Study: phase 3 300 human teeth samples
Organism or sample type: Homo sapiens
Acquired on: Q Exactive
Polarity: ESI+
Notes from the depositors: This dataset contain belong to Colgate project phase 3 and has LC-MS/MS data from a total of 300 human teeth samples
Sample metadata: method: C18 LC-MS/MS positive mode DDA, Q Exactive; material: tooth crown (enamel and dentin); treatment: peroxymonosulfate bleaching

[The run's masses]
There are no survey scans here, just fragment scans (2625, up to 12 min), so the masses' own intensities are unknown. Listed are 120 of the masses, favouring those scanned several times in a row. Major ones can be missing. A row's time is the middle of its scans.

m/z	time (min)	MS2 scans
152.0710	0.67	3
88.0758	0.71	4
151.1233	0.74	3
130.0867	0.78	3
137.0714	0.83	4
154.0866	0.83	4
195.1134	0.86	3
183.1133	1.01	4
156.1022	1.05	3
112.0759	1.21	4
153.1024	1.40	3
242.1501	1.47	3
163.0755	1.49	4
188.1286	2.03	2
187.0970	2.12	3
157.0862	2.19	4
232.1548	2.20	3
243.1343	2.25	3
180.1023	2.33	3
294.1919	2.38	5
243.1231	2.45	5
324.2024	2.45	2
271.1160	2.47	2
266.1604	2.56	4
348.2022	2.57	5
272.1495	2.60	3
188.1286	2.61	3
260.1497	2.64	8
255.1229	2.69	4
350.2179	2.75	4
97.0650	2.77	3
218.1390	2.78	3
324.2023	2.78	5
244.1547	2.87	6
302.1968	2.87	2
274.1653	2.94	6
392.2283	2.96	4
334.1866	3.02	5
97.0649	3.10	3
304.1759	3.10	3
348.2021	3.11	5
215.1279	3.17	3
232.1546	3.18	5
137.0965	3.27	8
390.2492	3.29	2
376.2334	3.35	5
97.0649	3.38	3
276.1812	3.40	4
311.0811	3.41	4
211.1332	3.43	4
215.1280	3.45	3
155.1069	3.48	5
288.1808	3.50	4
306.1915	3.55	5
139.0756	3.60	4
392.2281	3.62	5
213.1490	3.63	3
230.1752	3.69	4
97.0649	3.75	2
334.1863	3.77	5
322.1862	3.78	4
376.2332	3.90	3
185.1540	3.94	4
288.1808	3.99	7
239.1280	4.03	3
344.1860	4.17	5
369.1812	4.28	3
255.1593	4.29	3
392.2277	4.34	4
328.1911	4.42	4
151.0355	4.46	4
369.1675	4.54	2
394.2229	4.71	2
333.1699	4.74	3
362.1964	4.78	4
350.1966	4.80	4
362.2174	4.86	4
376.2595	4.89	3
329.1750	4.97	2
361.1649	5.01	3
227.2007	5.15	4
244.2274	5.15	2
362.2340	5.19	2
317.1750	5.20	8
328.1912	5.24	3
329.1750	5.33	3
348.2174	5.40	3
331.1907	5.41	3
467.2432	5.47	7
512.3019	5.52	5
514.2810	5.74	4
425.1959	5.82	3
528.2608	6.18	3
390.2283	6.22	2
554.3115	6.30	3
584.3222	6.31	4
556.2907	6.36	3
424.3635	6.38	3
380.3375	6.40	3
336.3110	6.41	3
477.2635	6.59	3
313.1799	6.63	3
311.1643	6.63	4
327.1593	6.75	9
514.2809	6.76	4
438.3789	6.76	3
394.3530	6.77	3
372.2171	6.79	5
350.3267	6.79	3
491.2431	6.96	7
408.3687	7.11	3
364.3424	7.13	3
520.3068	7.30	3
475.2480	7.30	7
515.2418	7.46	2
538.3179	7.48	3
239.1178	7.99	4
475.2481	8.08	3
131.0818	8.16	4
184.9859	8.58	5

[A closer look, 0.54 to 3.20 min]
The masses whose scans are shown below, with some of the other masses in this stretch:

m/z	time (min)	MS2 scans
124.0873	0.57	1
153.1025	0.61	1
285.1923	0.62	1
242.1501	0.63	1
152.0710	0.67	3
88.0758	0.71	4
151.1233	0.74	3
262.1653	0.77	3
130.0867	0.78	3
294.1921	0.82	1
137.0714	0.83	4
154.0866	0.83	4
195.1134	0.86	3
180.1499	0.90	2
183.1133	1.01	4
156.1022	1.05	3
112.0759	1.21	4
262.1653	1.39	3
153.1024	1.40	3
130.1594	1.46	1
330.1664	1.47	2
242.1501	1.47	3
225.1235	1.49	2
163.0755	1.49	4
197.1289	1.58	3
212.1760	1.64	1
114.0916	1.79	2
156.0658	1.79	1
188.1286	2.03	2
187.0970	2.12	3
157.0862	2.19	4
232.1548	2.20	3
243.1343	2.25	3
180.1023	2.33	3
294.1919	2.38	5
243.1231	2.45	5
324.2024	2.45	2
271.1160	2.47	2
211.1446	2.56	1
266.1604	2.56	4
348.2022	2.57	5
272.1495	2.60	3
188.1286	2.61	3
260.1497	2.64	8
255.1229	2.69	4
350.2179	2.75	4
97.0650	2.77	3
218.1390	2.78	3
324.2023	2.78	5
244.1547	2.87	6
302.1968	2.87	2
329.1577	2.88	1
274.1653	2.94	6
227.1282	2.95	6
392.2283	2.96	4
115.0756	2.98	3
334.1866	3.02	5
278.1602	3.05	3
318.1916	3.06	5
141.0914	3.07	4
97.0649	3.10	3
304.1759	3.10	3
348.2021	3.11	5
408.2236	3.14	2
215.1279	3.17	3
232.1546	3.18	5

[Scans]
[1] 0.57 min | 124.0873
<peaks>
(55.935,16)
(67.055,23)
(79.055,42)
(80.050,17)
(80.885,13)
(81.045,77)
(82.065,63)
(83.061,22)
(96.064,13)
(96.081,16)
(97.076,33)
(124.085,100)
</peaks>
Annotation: C6H10N3+; most likely C6H9N3 as [M+H]+. No structure assigned. (p = 0.74)

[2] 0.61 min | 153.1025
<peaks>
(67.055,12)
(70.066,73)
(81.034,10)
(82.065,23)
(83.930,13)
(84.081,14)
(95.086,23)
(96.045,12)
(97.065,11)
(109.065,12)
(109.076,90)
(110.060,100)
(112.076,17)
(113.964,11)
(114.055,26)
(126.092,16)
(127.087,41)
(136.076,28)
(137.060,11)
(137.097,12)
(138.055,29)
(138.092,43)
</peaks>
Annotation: The ion is C8H13N2O+. This scan alone may not settle the call. (p = 0.96)

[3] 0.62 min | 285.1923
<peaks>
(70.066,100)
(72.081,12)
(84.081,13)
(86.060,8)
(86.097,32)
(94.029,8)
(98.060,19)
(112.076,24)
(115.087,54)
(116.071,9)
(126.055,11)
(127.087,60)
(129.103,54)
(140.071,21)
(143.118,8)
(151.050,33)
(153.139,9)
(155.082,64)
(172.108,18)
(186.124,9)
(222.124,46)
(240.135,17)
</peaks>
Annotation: C13H25N4O3+; most likely C13H24N4O3 as [M+H]+. No structure assigned. (p = 0.90)

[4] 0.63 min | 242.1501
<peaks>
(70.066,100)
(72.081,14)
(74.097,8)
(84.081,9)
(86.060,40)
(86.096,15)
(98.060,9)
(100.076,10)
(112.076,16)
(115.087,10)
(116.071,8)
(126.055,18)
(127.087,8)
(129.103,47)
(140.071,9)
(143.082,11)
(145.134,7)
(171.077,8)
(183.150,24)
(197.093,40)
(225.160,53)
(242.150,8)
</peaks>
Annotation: Tentative composition C11H20N3O3+. (p = 0.75)

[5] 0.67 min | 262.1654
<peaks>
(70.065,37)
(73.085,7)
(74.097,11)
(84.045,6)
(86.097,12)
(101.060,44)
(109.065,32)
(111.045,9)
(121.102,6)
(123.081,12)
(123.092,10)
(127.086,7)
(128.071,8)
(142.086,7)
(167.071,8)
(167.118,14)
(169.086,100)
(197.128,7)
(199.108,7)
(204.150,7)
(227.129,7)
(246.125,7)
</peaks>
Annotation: Tentative composition C12H24NO5+. (p = 0.86)

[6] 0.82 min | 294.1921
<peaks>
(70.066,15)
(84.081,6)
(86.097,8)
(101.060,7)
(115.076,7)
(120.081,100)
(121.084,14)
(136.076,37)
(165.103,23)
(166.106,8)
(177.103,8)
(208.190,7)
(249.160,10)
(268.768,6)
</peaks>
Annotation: Candidate ion formulas, none certain: C13H28NO6+, score 0.14. By mass alone: 165.103 C9H13N2O+, 115.076 C6H11O2+, 101.060 C5H9O2+, 86.097 C5H12N+, 70.066 C4H8N+. Possible markers: 70.066 (proline immonium).

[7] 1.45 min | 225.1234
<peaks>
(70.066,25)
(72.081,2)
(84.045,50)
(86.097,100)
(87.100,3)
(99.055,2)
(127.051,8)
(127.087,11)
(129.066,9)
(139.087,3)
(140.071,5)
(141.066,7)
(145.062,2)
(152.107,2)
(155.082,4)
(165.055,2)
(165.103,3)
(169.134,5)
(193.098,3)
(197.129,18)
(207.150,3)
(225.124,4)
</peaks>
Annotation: The ion is C11H17N2O3+. (p = 0.99)

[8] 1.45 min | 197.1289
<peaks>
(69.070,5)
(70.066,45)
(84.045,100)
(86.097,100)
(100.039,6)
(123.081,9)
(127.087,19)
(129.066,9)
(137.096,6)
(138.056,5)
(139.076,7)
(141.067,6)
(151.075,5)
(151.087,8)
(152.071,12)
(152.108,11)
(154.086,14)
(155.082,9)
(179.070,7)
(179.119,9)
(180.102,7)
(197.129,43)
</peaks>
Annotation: The ion is C10H17N2O2+. (p = 0.99)

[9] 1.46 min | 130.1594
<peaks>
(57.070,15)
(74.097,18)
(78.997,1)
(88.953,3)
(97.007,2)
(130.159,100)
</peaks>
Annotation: The ion is C8H20N+. (p = 1.00)

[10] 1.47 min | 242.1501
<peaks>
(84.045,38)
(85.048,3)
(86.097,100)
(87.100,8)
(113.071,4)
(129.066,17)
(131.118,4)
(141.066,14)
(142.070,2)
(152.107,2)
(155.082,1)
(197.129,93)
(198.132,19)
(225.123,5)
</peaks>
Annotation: Tentatively CC(C)CC1NC(=O)C(CCC(N)=O)NC1=O or a related isomer (C11H19N3O3, [M+H]+). (p = 0.51) Likely class: Carboxylic acids and derivatives.

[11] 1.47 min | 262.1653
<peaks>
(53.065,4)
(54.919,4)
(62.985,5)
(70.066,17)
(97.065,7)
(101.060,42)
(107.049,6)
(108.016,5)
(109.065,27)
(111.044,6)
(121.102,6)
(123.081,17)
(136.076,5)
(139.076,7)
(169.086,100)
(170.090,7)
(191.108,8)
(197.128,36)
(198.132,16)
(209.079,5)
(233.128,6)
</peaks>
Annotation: Tentative composition C12H24NO5+. (p = 0.62)

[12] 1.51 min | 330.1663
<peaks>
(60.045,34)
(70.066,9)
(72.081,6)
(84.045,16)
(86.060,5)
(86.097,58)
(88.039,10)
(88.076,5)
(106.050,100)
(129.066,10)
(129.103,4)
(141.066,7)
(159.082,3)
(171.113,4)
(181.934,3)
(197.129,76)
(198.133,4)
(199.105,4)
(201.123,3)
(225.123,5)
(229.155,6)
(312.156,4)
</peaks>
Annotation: The ion is C14H24N3O6+. (p = 1.00).
Possible structures (probability):
Glu-Leu-Ser, CC(C)CC(NC(=O)C(N)CCC(=O)O)C(=O)NC(CO)C(=O)O as [M+H-H2O]+ 0.12
CC(C)CC(NC(=O)C1CCC(=O)N1)C(=O)NC(CO)C(=O)O as [M+H]+ (in silico) 0.07
Glu-Ile-Ser, CCC(C)C(NC(=O)C(N)CCC(=O)O)C(=O)NC(CO)C(=O)O as [M+H-H2O]+ 0.04
something else 0.77

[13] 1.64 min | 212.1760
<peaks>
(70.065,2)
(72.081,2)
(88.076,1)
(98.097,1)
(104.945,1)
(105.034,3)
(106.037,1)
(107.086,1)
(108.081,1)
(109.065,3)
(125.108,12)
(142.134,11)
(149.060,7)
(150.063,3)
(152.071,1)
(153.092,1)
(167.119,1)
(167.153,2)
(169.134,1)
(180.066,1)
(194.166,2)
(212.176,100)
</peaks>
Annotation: Tentative composition C11H22N3O+. This scan alone may not settle the call. (p = 0.74)

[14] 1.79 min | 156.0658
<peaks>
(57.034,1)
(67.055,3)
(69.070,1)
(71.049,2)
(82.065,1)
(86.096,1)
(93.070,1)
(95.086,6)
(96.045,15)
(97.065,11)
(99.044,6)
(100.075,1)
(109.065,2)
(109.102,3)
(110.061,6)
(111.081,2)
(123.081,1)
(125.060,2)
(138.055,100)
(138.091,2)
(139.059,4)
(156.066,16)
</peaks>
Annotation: C7H10NO3+; most likely C7H9NO3 as [M+H]+. No structure assigned. (p = 0.97).
Possible structures for C7H9NO3 [M+H]+ (probability):
3-(5-oxo-1,2-dihydropyrrol-4-yl)propanoic acid, O=C(O)CCC1=CCNC1=O 0.21
3-(5-methyl-1,3-oxazol-4-yl)propanoic acid, Cc1ocnc1CCC(=O)O 0.05
something else 0.74

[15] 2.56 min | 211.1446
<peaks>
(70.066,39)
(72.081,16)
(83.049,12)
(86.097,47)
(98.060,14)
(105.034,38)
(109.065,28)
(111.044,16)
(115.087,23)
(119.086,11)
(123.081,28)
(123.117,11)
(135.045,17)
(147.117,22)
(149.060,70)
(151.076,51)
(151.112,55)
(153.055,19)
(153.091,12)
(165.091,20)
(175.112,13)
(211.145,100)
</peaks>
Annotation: C11H19N2O2+; most likely C11H18N2O2 as [M+H]+. No structure assigned. (p = 0.97) Likely class: Carboxylic acids and derivatives.

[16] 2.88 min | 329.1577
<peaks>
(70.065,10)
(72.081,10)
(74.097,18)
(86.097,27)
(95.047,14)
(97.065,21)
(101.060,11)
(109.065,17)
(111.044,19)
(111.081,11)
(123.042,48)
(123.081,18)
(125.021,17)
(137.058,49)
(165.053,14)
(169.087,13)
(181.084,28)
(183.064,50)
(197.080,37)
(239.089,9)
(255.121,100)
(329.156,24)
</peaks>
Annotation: By mass alone: 111.044 C6H7O2+, 109.065 C7H9O+, 97.065 C6H9O+, 86.097 C5H12N+, 74.097 C4H12N+. Possible markers: 86.097 (leucine or isoleucine immonium).

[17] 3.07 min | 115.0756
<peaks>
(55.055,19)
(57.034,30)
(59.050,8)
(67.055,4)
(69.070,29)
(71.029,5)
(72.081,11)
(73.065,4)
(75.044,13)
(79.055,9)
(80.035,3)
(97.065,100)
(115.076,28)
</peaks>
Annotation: The ion is C6H11O2+. (p = 1.00)

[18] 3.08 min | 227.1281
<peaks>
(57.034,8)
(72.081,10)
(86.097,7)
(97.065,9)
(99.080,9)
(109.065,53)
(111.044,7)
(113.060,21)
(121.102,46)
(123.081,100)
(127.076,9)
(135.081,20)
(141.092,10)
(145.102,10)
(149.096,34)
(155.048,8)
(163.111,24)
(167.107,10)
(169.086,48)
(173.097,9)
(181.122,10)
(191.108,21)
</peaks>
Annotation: The ion is C12H19O4+. (p = 1.00)

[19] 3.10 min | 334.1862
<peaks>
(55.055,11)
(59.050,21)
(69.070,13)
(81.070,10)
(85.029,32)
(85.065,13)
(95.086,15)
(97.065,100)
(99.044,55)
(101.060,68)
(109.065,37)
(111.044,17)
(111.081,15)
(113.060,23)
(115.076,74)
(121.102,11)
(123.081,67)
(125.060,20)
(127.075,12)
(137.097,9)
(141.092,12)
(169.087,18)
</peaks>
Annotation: The ion is C15H28NO7+. (p = 0.97)

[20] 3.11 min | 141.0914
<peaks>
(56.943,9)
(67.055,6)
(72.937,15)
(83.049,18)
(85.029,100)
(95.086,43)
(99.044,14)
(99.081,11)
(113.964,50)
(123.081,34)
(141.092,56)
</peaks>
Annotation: The ion is C8H13O2+. (p = 1.00)

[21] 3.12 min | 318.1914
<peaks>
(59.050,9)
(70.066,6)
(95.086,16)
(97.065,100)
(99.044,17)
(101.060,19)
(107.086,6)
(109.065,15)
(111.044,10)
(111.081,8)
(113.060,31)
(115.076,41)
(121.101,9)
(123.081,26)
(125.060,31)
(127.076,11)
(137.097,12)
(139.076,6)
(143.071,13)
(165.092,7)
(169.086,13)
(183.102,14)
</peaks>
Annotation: The ion is C15H28NO6+. (p = 0.99)

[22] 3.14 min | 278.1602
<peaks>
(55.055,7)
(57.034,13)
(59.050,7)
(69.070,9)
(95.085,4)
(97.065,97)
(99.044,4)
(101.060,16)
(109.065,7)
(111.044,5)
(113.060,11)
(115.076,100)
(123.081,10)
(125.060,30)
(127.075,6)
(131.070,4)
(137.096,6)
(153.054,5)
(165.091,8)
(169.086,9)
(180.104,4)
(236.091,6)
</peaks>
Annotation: C12H24NO6+; most likely C12H20O6 as [M+NH4]+. No structure assigned. (p = 0.91)

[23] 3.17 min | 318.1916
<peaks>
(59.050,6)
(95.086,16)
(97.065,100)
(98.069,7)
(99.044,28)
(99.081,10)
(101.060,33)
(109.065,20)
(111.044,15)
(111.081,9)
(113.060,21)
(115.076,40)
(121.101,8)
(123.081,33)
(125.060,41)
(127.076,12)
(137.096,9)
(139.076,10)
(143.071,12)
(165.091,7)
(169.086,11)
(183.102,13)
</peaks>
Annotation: The ion is C15H28NO6+. (p = 0.98)

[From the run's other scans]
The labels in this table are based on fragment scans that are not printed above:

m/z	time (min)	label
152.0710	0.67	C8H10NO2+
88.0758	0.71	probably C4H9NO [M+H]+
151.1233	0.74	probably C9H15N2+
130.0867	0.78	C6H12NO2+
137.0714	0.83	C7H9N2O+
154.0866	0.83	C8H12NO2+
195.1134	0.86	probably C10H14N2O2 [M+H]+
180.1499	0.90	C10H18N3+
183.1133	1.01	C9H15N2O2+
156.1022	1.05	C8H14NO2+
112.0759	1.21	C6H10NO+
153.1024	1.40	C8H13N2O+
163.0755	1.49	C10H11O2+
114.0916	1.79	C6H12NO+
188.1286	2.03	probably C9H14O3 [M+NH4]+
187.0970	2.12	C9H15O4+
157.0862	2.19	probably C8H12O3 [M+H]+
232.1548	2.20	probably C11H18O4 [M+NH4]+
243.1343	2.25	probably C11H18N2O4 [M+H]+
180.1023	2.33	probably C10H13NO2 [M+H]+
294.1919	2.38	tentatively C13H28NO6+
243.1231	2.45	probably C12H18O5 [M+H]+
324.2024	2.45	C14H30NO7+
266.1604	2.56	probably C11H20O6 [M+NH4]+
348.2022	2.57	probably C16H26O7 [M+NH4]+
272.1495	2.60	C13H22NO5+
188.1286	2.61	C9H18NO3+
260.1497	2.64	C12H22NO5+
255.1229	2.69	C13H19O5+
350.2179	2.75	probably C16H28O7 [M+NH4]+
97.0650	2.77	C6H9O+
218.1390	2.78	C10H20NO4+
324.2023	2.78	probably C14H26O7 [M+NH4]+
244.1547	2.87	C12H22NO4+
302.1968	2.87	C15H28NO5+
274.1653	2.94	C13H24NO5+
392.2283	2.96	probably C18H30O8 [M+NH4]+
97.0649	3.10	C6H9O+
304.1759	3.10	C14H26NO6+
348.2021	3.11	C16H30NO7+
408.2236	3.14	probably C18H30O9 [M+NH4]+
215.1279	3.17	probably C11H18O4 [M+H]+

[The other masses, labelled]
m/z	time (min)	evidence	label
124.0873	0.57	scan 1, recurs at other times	probably C6H9N3 [M+H]+ (perhaps background, or a peak's tail)
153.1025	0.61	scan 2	probably C8H13N2O+
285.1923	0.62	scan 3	probably C13H24N4O3 [M+H]+
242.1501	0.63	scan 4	tentatively C11H20N3O3+
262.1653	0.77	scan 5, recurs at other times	tentatively C12H24NO5+ (perhaps background, or a peak's tail)
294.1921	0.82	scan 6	unknown
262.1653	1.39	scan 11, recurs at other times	tentatively C12H24NO5+ (perhaps background, or a peak's tail)
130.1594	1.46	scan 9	C8H20N+
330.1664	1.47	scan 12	C14H24N3O6+
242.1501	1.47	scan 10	tentatively CC(C)CC1NC(=O)C(CCC(N)=O)NC1=O or an isomer, C11H19N3O3 [M+H]+
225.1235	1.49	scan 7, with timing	probably [M+H-NH3]+ of the molecule that gives 242.1501 (tentatively CC(C)CC1NC(=O)C(CCC(N)=O)NC1=O or an isomer)
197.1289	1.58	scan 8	C10H17N2O2+
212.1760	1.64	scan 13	tentatively C11H22N3O+
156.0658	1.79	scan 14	probably C7H9NO3 [M+H]+
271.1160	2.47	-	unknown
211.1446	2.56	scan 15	probably C11H18N2O2 [M+H]+
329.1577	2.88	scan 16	unknown
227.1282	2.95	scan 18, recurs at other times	C12H19O4+ (perhaps background, or a peak's tail)
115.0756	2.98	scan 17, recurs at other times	C6H11O2+ (perhaps background, or a peak's tail)
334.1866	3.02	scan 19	C15H28NO7+
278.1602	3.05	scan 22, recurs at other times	probably C12H20O6 [M+NH4]+ (perhaps background, or a peak's tail)
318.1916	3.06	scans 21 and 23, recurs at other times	C15H28NO6+ (perhaps background, or a peak's tail)
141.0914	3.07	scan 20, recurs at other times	C8H13O2+ (perhaps background, or a peak's tail)
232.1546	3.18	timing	probably [M+NH4]+ of the molecule that gives 215.1279 (C11H18O4)

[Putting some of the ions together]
- At 1.47 min, 2 masses probably come from one molecule, tentatively CC(C)CC1NC(=O)C(CCC(N)=O)NC1=O or an isomer (C11H19N3O3): 242.1501 [M+H]+ and 225.1235 [M+H-NH3]+.
- At 3.17 min, 2 masses probably come from one molecule, C11H18O4: 215.1279 [M+H]+ and 232.1546 [M+NH4]+.